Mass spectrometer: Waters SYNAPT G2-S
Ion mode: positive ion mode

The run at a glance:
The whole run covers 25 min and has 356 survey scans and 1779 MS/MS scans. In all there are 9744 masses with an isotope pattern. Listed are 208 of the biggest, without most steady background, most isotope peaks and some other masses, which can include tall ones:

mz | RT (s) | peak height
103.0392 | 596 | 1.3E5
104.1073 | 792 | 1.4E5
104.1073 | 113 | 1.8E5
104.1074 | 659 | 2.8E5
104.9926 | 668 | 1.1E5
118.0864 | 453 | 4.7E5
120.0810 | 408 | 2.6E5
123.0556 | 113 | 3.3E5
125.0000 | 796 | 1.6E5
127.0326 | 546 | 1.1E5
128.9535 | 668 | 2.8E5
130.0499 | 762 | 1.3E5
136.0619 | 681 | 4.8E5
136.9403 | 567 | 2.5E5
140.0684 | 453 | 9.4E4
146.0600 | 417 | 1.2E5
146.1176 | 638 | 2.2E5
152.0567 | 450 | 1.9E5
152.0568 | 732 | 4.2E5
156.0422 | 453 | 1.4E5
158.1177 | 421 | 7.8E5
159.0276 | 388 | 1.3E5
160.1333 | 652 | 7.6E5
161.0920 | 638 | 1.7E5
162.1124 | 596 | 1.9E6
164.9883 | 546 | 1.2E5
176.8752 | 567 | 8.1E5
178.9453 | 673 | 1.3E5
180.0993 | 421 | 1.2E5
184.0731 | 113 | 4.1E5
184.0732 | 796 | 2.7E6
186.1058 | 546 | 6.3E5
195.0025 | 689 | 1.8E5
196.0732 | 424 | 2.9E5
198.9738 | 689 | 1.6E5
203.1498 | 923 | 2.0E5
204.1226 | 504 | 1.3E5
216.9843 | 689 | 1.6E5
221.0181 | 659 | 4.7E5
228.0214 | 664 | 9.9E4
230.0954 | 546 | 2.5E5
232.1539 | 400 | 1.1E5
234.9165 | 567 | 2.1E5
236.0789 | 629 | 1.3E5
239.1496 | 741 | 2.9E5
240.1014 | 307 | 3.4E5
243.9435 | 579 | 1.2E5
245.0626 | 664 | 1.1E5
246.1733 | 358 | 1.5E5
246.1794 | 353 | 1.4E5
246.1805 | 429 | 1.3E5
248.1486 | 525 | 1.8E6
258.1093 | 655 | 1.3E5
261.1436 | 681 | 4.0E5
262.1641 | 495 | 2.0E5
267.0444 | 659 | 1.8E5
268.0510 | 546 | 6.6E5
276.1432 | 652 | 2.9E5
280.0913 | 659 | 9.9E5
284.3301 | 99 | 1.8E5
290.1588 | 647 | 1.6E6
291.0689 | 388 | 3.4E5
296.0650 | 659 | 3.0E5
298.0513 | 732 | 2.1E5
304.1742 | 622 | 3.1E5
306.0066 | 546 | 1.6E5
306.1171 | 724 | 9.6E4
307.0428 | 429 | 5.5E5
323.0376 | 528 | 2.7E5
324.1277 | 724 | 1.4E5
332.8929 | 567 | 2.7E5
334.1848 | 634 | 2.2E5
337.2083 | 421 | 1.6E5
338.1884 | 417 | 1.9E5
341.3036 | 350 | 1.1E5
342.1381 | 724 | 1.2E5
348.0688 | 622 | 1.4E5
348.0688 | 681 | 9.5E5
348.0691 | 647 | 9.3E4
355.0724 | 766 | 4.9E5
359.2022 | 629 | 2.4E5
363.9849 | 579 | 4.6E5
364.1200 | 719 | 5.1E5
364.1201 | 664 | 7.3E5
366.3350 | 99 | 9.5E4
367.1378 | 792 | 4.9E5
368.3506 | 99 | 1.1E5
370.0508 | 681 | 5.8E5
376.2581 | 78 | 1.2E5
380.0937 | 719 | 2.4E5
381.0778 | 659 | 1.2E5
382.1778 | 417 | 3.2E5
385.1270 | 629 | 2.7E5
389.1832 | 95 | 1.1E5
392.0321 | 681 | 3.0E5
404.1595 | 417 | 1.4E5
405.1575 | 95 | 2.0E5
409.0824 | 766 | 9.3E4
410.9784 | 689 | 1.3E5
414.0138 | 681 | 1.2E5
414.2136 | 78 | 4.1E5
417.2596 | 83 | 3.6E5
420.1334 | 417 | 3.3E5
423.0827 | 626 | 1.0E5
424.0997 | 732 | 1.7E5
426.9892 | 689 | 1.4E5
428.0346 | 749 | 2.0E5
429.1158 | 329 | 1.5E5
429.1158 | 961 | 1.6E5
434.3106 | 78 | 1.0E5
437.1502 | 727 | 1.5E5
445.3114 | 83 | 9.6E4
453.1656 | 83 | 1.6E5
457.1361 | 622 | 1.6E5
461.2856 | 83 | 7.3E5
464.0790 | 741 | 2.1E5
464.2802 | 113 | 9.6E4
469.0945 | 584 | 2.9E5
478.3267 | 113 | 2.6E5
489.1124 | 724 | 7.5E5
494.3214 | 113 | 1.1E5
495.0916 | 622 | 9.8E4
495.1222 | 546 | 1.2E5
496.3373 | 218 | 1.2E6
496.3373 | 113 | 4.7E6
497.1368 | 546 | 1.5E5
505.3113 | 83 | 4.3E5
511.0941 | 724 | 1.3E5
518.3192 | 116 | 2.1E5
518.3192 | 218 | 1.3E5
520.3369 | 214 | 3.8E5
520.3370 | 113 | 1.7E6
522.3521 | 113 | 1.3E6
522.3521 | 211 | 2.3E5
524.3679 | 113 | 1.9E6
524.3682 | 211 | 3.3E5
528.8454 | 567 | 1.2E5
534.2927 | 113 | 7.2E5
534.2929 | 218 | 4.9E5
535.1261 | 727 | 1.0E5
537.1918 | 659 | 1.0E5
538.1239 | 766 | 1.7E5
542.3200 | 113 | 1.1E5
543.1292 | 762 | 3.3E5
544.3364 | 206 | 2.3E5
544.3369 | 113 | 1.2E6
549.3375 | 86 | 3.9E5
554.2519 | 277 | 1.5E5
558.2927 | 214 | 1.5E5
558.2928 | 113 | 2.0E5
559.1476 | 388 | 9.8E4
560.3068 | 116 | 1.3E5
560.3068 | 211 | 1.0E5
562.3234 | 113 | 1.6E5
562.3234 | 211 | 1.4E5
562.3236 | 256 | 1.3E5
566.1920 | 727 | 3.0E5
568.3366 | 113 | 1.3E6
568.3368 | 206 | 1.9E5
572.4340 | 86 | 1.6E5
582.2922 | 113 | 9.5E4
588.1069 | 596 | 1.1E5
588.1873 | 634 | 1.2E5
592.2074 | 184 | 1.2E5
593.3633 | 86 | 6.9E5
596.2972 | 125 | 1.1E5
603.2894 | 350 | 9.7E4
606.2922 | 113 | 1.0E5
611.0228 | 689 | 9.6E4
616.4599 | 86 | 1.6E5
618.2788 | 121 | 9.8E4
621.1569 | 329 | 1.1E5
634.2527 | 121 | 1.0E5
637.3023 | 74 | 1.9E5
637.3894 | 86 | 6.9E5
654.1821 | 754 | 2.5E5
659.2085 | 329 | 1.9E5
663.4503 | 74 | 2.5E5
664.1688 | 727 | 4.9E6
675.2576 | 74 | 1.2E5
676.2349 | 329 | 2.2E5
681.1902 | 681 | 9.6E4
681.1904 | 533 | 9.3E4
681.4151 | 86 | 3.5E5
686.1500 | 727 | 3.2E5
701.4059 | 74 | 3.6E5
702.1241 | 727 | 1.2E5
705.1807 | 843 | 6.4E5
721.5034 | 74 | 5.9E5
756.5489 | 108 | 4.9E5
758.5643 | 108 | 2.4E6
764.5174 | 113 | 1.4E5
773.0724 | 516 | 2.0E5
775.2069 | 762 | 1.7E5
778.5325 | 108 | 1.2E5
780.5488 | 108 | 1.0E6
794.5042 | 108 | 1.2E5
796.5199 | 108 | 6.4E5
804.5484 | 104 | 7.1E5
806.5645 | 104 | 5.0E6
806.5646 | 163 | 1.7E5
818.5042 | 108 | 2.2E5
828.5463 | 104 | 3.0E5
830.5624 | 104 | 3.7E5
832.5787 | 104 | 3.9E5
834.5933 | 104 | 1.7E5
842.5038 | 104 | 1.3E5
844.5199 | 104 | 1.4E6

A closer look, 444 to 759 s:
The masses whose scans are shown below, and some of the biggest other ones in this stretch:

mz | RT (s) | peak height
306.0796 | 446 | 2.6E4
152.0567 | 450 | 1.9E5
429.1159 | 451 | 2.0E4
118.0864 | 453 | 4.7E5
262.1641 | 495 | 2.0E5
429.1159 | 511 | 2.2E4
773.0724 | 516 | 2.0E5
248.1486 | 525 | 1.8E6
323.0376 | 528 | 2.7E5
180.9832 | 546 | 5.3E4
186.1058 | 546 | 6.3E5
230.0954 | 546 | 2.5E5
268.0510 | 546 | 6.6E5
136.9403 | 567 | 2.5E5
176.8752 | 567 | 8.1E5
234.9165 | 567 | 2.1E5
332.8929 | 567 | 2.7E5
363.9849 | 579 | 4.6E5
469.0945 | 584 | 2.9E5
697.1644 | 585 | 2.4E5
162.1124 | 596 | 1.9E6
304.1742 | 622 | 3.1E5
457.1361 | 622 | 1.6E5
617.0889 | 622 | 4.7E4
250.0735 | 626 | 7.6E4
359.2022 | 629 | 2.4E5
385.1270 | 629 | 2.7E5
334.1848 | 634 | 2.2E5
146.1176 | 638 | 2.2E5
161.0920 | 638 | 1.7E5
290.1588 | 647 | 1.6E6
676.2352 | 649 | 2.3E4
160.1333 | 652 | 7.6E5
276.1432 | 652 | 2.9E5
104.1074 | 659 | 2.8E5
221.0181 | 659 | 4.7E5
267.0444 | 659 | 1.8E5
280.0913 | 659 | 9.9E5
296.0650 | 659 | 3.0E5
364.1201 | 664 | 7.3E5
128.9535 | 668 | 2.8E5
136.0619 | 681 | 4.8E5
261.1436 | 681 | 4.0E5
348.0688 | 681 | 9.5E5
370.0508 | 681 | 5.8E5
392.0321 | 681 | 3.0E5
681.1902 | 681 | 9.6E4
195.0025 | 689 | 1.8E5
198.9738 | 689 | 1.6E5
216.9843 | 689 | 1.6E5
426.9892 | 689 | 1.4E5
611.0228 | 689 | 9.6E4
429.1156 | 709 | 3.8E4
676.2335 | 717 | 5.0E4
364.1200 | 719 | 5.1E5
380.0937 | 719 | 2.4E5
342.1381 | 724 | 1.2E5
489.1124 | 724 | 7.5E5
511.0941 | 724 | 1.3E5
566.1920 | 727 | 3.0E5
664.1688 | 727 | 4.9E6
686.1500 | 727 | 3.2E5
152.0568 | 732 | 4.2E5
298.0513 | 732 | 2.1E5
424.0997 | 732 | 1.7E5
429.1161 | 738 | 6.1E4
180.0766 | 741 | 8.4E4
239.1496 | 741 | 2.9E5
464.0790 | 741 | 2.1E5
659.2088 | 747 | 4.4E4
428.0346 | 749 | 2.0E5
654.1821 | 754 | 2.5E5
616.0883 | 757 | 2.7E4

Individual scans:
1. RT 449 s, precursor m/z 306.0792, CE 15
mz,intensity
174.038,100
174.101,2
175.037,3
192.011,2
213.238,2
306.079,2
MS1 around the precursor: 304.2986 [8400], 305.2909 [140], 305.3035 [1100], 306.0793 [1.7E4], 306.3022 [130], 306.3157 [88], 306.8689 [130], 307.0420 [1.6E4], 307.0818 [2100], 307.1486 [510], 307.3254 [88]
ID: Tentatively Guanosine, Nc1nc2c(ncn2C2OC(CO)C(O)C2O)c(=O)[nH]1 or a related isomer (C10H13N5O5, [M+Na]+). Estimated probability 0.55.
Ranked candidates for C10H13N5O5 [M+Na]+: Guanosine, Nc1nc2c(ncn2C2OC(CO)C(O)C2O)c(=O)[nH]1, p=0.33; 7-beta-Ribofuranosylguanine, Nc1nc2ncn(C3OC(CO)C(O)C3O)c2c(=O)[nH]1, p=0.05; none of these, p=0.62

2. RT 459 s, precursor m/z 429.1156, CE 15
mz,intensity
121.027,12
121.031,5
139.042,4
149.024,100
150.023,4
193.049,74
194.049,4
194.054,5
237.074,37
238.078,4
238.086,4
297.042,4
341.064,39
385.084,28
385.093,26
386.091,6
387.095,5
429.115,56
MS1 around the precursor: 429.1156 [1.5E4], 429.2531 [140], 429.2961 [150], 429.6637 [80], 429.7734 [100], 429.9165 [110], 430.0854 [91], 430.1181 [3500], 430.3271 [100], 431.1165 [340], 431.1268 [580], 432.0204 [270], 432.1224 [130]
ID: Ranked ion formulas (unconfirmed): C21H19F2N4O2S+, score 0.28.

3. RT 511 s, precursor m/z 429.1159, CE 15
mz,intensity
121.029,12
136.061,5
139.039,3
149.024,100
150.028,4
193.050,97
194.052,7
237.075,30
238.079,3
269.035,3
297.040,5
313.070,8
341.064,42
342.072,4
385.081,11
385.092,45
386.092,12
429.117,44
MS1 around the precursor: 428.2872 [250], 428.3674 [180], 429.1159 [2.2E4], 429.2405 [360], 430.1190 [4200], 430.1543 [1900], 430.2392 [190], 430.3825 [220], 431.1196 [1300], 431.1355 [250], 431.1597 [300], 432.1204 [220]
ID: Ion C22H21O9+, likely [M+H]+ of C22H20O9; structure open. Estimated probability 0.94. Class: Carboxylic acids and derivatives.
Peaks: m/z 121.029 C7H5O2+; m/z 237.075 C12H13O5+; m/z 297.040 C16H9O6+; m/z 385.092 C20H17O8+ loss of C2H4O; m/z 429.117 precursor

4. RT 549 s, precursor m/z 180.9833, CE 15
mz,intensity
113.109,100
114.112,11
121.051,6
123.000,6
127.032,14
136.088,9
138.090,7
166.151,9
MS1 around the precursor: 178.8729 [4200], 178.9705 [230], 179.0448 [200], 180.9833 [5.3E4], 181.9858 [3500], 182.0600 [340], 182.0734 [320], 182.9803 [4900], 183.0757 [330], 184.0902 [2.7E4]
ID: Not annotated.

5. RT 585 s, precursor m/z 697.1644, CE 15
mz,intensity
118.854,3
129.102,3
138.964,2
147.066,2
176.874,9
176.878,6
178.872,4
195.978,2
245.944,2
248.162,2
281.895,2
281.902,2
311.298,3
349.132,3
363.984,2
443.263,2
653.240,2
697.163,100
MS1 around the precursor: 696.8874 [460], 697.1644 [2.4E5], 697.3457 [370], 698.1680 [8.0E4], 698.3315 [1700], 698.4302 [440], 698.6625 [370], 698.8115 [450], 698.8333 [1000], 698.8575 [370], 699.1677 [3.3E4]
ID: Fragments with one fitting formula: 147.066 C6H11O4+, 129.102 C6H13N2O+.

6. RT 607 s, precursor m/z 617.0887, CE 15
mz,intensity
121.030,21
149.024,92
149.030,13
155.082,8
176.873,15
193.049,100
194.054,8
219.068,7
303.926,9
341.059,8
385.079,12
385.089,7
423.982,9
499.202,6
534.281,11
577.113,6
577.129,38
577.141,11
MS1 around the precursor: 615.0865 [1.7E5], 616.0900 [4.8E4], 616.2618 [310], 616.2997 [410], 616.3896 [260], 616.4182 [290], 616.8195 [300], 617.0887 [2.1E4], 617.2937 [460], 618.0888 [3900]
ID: Fragments with one fitting formula: 155.082 C7H11N2O2+.

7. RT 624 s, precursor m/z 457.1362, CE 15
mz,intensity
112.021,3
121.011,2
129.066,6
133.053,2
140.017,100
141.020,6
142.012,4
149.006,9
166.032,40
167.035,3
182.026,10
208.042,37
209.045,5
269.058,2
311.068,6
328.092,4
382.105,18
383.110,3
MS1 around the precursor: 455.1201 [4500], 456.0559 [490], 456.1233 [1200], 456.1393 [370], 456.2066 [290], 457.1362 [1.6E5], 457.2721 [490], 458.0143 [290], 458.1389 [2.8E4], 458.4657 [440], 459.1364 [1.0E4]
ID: Ion C18H25N4O8S+, likely [M+H]+ of C18H24N4O8S; structure open. Estimated probability 1.00.
Ranked candidates for C18H24N4O8S [M+H]+: acetaminophen glutathione conjugate, CC(=O)Nc1ccc(O)c(SCC(NC(=O)CCC(N)C(=O)O)C(=O)NCC(=O)O)c1, p=0.52; none of these, p=0.48
Peaks: m/z 129.066 C5H9N2O2+; m/z 140.017 C6H6NOS+; m/z 166.032 C8H8NOS+; m/z 182.026 C6H6N4OS+•; m/z 208.042 C10H10NO2S+

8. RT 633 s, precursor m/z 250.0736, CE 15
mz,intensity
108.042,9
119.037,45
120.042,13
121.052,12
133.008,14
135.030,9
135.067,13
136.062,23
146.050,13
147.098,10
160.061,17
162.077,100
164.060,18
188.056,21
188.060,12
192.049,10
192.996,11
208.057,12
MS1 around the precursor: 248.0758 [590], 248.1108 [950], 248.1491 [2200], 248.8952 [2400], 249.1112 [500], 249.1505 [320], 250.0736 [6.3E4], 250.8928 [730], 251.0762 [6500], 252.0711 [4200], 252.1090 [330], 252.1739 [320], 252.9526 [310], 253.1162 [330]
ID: Fragments with one fitting formula: 162.077 C7H8N5+, 160.061 C6H10NO4+.

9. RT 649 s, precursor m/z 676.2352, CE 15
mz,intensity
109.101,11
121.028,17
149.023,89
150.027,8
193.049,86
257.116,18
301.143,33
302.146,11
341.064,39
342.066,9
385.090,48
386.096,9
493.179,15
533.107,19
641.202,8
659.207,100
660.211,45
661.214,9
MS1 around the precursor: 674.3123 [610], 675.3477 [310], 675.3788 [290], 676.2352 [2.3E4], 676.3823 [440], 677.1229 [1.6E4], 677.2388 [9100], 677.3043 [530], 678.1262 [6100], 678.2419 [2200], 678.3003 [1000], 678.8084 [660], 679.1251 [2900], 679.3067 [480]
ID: Fragments with one fitting formula: 121.028 C7H5O2+, 109.101 C8H13+.

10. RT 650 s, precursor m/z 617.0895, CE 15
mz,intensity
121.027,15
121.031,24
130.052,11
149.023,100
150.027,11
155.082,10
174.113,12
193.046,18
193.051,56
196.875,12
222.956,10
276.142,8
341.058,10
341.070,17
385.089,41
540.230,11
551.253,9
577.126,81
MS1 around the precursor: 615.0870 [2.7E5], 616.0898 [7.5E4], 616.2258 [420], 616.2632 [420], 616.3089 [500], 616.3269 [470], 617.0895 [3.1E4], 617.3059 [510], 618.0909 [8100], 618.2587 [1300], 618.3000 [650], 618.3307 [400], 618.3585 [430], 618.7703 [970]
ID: Fragments with one fitting formula: 174.113 C8H16NO3+, 155.082 C7H11N2O2+.

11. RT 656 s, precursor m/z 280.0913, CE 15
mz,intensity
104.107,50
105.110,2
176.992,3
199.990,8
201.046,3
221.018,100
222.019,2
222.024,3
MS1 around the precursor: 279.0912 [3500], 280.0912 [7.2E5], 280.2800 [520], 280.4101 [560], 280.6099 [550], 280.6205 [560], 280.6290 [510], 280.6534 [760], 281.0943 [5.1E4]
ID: C8H20NO6P, seen as [M+Na]+; assigned to Glycero-3-phosphocholine, C[N+](C)(C)CCOP(=O)([O-])OCC(O)CO. Estimated probability 0.96. Class: Glycerophospholipids.
Ranked candidates for C8H20NO6P [M+Na]+: Glycero-3-phosphocholine, C[N+](C)(C)CCOP(=O)([O-])OCC(O)CO, p=0.96; none of these, p=0.04
Peaks: m/z 104.107 C5H14NO+ choline; m/z 221.018 C5H11NaO6P+ from *CCOP(=O)([O-])OCC(O)CO

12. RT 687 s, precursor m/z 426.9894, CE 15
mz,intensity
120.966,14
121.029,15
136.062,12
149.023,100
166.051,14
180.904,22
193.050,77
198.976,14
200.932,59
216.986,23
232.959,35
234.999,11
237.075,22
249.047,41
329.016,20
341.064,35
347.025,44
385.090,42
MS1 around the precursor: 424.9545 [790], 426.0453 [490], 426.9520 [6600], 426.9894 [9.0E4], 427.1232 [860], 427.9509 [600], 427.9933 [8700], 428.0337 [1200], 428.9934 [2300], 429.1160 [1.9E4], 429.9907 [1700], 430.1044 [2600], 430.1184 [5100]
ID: [M+Na]+ of C9H14N2O12P2; probably Uridine 5'-diphosphate, O=c1ccn(C2OC(COP(=O)(O)OP(=O)(O)O)C(O)C2O)c(=O)[nH]1 or a near isomer. Estimated probability 0.80.
Ranked candidates for C9H14N2O12P2 [M+Na]+: Uridine 5'-diphosphate, O=c1ccn(C2OC(COP(=O)(O)OP(=O)(O)O)C(O)C2O)c(=O)[nH]1, p=0.50; O=c1ccn(C2OC(CO)C(OP(=O)(O)OP(=O)(O)O)C2O)c(=O)[nH]1, p=0.03; none of these, p=0.47
Peaks: m/z 121.029 C7H5O2+; m/z 166.051 C8H8NO3+; m/z 232.959 CH8NaO8P2+; m/z 234.999 C5H9NaO7P+; m/z 329.016 C9H11N2NaO8P+ loss of H3PO4; m/z 347.025 C9H13N2NaO9P+ loss of HPO3

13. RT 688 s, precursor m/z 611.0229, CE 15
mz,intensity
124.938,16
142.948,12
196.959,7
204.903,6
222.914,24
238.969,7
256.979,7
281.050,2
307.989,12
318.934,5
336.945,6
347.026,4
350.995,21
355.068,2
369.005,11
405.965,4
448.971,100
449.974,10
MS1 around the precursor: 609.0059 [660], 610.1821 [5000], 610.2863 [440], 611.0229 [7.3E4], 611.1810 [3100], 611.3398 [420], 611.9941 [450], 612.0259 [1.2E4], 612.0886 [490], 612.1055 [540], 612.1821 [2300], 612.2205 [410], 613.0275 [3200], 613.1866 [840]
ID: Likely inorganic or metal-containing ion. Estimated probability 0.80.

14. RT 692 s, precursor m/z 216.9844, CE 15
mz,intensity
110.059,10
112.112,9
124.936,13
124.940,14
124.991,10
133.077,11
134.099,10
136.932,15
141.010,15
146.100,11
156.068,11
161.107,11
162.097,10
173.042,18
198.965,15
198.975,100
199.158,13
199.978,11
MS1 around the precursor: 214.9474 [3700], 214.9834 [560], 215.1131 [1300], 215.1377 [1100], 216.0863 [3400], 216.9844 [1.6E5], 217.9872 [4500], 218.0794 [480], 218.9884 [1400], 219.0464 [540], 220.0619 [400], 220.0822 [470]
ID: Likely inorganic or metal-containing ion. A better scan would help confirm this. Estimated probability 0.78.

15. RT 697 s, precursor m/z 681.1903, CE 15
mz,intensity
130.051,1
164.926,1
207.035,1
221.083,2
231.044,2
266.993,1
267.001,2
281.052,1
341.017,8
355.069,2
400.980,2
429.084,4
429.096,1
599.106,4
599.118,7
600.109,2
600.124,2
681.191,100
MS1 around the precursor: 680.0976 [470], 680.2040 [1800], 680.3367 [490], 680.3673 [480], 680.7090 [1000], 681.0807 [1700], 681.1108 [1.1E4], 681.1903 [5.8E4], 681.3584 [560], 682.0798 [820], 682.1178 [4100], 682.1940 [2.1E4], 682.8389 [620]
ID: Fragments with one fitting formula: 130.051 C5H8NO3+.

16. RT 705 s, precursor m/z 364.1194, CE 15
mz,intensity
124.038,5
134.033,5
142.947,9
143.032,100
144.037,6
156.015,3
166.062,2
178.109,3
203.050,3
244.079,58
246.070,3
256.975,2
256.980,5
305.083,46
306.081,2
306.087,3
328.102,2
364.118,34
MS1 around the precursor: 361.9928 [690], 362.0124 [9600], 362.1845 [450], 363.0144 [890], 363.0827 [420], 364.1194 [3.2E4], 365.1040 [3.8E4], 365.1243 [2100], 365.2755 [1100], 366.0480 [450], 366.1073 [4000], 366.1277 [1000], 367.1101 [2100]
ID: Ion C12H23NNaO10+, likely [M+Na]+ of C12H23NO10; structure open. A better scan would help confirm this. Estimated probability 0.92.
Peaks: m/z 124.038 C4H7NNaO2+; m/z 143.032 C4H8NaO4+; m/z 244.079 C8H15NNaO6+; m/z 364.118 precursor

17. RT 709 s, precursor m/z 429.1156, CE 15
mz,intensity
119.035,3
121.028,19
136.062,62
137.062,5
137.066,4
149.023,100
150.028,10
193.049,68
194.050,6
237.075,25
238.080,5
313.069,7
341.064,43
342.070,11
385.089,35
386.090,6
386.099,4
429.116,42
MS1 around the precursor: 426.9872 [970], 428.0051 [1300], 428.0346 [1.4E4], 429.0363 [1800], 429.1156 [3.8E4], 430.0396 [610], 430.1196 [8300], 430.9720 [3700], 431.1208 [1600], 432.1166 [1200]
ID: Fragments with one fitting formula: 136.062 C5H6N5+, 121.028 C7H5O2+. Commonly read as 136.062 (protonated adenine), though other structures fit.

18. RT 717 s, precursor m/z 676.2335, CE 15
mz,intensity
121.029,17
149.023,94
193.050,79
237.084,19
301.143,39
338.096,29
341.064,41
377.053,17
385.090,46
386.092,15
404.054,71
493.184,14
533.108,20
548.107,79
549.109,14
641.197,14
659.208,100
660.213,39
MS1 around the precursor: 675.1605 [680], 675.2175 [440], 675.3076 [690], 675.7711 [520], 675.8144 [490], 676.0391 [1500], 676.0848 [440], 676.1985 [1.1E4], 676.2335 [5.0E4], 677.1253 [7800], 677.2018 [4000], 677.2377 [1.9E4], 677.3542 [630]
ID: Unassigned.

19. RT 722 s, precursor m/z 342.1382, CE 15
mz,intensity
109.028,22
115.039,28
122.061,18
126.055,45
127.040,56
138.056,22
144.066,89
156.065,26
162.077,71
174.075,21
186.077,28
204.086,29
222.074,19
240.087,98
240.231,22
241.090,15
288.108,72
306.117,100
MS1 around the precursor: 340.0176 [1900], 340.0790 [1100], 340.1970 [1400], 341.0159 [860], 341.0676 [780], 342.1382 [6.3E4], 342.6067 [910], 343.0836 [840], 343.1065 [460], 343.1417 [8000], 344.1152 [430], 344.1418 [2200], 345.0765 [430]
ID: Ion C12H24NO10+, likely [M+H]+ of C12H23NO10; structure open. Estimated probability 0.95.
Ranked candidates for C12H23NO10 [M+H]+: O=C(CNC1C(O)OC(CO)C(O)C1O)C(O)C(O)C(O)CO, p=0.10; O=CC(NCC(=O)C(O)C(O)C(O)CO)C(O)C(O)C(O)CO (in silico), p=0.06; none of these, p=0.84
Peaks: m/z 109.028 C6H5O2+; m/z 115.039 C5H7O3+; m/z 122.061 C7H8NO+; m/z 126.055 C6H8NO2+; m/z 127.040 C6H7O3+; m/z 138.056 C7H8NO2+; m/z 144.066 C6H10NO3+; m/z 156.065 C7H10NO3+; m/z 162.077 C6H12NO4+; m/z 186.077 C8H12NO4+; m/z 204.086 C8H14NO5+; m/z 240.087 C11H14NO5+; m/z 288.108 C12H18NO7+ loss of 3 H2O

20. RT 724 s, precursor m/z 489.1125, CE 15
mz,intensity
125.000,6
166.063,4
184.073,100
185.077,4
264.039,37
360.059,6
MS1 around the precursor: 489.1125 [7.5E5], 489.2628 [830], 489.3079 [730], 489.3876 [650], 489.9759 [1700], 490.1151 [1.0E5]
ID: C14H26N4O11P2, seen as [M+H]+. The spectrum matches Citicoline, C[N+](C)(C)CCOP(=O)([O-])OP(=O)(O)OCC1OC(n2ccc(N)nc2=O)C(O)C1O (MSI level 2). Belongs to Pyrimidine nucleotides.
Peaks: m/z 125.000 C2H6O4P+; m/z 166.063 C5H13NO3P+ from *P(=O)([O-])OCC[N+](C)(C)C; m/z 184.073 C5H15NO4P+ phosphocholine head group; m/z 360.059 C12H15N3O8P+

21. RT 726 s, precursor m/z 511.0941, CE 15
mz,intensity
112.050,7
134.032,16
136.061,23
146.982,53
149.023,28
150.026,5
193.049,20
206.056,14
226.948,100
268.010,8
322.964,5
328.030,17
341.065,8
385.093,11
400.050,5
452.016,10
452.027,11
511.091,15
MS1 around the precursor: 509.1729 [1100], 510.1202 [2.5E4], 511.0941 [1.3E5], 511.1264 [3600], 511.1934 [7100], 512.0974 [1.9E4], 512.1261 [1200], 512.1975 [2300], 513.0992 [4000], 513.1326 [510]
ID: Elutes with scan 20, and together they fit one molecule, C14H26N4O11P2, as [M+H]+ there and [M+Na]+ here. Tentatively Citicoline, C[N+](C)(C)CCOP(=O)(O)OP(=O)([O-])OCC1OC(n2ccc(N)nc2=O)C(O)C1O (C14H26N4O11P2, [M+Na]+). Estimated probability 0.62. Class: Pyrimidine nucleotides.
Ranked candidates for C14H26N4O11P2 [M+Na]+: Citicoline, C[N+](C)(C)CCOP(=O)(O)OP(=O)([O-])OCC1OC(n2ccc(N)nc2=O)C(O)C1O, p=0.62; none of these, p=0.38
Peaks: m/z 112.050 C4H6N3O+; m/z 134.032 C4H5N3NaO+; m/z 136.061 C4H10NO4+; m/z 146.982 C2H5NaO4P+; m/z 226.948 C2H6NaO7P2+; m/z 385.093 C12H23N2O8P2+

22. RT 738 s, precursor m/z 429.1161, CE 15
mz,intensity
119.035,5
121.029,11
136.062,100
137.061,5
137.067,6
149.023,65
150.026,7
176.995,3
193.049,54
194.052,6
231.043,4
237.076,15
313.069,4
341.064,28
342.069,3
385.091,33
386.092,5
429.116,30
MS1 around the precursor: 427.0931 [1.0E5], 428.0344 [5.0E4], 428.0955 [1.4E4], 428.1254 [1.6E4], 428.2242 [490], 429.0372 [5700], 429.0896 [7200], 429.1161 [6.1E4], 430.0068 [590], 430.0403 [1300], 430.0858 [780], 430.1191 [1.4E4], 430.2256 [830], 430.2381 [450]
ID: Fragments with one fitting formula: 136.062 C5H6N5+, 119.035 C5H3N4+. Commonly read as 136.062 (protonated adenine), though other structures fit.

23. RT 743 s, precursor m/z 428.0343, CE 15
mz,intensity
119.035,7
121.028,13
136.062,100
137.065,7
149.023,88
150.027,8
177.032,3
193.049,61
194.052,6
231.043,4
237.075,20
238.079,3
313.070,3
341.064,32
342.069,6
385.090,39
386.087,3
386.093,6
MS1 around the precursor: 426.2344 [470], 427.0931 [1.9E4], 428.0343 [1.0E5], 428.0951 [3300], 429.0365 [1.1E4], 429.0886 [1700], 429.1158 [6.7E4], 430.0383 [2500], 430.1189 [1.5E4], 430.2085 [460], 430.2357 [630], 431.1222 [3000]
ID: [M+H]+ of C10H15N5O10P2: Adenosine 3',5'-diphosphate, Nc1ncnc2c1ncn2C1OC(COP(=O)(O)O)C(OP(=O)(O)O)C1O, or an isomer much like it. Estimated probability 0.91. Class: Purine nucleotides.
Peaks: m/z 136.062 C5H6N5+; m/z 237.075 C6H14N4O4P+

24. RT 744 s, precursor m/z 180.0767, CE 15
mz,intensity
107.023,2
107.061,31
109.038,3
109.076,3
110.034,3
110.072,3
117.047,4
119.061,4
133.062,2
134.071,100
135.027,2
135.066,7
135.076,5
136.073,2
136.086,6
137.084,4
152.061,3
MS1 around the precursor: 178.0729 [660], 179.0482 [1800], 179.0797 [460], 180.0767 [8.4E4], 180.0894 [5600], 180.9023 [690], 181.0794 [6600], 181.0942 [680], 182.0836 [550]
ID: Ion C8H10N3O2+, likely [M+H]+ of C8H9N3O2; structure open. Estimated probability 0.92.
Ranked candidates for C8H9N3O2 [M+H]+: 5,6,7,8-tetrahydropyrido[3,4-b]pyrazine-7-carboxylic acid, O=C(O)C1Cc2nccnc2CN1, p=0.51; none of these, p=0.49
Peaks: m/z 107.061 C6H7N2+ loss of C2H3NO2; m/z 134.071 C7H8N3+ loss of CH2O2

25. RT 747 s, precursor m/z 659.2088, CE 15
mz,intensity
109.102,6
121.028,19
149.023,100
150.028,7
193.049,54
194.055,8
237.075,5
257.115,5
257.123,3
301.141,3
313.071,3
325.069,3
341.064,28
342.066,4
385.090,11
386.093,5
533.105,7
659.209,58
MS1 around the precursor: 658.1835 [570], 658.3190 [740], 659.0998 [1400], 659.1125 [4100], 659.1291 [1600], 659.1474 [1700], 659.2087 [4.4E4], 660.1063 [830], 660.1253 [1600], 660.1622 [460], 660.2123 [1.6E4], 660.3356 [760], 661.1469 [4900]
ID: Fragments with one fitting formula: 121.028 C7H5O2+, 109.102 C8H13+.

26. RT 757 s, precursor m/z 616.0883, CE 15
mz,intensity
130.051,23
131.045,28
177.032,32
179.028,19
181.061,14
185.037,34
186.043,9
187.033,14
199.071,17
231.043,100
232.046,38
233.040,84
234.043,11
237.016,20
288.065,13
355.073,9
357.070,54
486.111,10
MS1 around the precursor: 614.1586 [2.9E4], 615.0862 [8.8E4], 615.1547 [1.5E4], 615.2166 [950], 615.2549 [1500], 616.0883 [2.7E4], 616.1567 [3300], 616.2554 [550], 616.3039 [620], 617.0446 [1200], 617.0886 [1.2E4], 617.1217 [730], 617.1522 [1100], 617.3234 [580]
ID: Unassigned.

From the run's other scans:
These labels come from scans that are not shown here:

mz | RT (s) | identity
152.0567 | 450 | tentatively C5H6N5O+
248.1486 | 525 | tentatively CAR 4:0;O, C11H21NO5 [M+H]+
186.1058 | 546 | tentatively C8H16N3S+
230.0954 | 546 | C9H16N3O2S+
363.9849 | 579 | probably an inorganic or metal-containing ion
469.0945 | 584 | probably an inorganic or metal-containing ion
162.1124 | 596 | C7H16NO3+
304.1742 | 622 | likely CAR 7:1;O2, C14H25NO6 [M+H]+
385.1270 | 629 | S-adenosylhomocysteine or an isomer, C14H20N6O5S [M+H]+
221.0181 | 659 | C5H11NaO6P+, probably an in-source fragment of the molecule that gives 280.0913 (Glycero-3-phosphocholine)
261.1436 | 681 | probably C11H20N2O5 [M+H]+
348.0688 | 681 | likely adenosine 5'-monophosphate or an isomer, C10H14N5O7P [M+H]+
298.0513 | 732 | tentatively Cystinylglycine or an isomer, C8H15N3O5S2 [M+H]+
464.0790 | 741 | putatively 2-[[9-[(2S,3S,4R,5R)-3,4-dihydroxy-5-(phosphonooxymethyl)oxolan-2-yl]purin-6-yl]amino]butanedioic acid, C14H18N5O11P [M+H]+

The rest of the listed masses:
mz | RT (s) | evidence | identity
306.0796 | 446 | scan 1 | tentatively Guanosine or an isomer, C10H13N5O5 [M+Na]+
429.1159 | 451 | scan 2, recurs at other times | unlabelled (perhaps background, or a peak's tail)
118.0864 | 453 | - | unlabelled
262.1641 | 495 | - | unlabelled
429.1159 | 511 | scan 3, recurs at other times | probably C22H20O9 [M+H]+ (perhaps background, or a peak's tail)
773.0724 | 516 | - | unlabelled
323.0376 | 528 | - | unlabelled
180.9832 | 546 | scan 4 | unlabelled
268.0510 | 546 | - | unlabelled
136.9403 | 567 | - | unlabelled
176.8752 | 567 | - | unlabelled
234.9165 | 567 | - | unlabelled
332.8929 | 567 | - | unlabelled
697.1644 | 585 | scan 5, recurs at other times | unlabelled (perhaps background, or a peak's tail)
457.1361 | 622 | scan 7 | probably C18H24N4O8S [M+H]+
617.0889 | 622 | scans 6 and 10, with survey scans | probably an isotope peak of 615.0867
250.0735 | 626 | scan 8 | unlabelled
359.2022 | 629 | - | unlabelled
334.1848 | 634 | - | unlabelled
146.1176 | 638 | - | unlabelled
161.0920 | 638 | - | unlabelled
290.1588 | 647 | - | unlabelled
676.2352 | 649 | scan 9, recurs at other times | unlabelled (perhaps background, or a peak's tail)
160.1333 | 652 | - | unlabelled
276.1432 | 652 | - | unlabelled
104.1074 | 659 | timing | probably an in-source fragment of the molecule that gives 280.0913 (Glycero-3-phosphocholine)
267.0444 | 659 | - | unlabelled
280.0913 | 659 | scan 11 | Glycero-3-phosphocholine, C8H20NO6P [M+Na]+
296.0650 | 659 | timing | probably [M+K]+ of the molecule that gives 280.0913 (Glycero-3-phosphocholine)
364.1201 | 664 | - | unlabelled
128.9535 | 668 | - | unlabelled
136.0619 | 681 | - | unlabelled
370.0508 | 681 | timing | probably [M+Na]+ of the molecule that gives 348.0688 (likely adenosine 5'-monophosphate or an isomer)
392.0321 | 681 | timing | probably [M+2Na-H]+ of the molecule that gives 348.0688 (likely adenosine 5'-monophosphate or an isomer)
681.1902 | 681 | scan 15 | unlabelled
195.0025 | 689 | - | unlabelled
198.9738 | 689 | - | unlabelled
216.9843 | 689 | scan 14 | probably an inorganic or metal-containing ion
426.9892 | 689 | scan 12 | likely Uridine 5'-diphosphate or an isomer, C9H14N2O12P2 [M+Na]+
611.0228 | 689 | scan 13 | probably an inorganic or metal-containing ion
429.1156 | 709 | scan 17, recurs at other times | unlabelled (perhaps background, or a peak's tail)
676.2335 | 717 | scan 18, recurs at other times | unlabelled (perhaps background, or a peak's tail)
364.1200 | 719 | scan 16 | probably C12H23NO10 [M+Na]+
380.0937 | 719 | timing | probably [M+K]+ of the molecule that gives 364.1200 (C12H23NO10)
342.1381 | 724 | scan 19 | probably C12H23NO10 [M+H]+
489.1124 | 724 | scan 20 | putatively Citicoline, C14H26N4O11P2 [M+H]+
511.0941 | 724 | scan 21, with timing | probably [M+Na]+ of the molecule that gives 489.1124 (putatively Citicoline)
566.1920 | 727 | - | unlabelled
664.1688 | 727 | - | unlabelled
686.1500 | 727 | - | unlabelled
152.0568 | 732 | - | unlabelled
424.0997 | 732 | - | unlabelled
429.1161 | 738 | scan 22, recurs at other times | unlabelled (perhaps background, or a peak's tail)
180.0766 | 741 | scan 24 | probably C8H9N3O2 [M+H]+
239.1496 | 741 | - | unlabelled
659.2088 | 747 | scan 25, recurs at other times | unlabelled (perhaps background, or a peak's tail)
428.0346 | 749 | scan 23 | Adenosine 3',5'-diphosphate or an isomer, C10H15N5O10P2 [M+H]+
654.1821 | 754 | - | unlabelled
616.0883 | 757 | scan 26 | unlabelled

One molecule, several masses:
- At 659 s, 4 masses probably come from one molecule, Glycero-3-phosphocholine (C8H20NO6P): 280.0913 [M+Na]+, 296.0650 [M+K]+, 104.1074 fragment and 221.0181 fragment.
- At 681 s, 3 masses probably come from one molecule, likely adenosine 5'-monophosphate or an isomer (C10H14N5O7P): 348.0688 [M+H]+, 370.0508 [M+Na]+ and 392.0321 [M+2Na-H]+.
- At 719 s, 2 masses probably come from one molecule, C12H23NO10: 364.1200 [M+Na]+ and 380.0937 [M+K]+.
- At 724 s, 2 masses probably come from one molecule, putatively Citicoline (C14H26N4O11P2): 489.1124 [M+H]+ and 511.0941 [M+Na]+.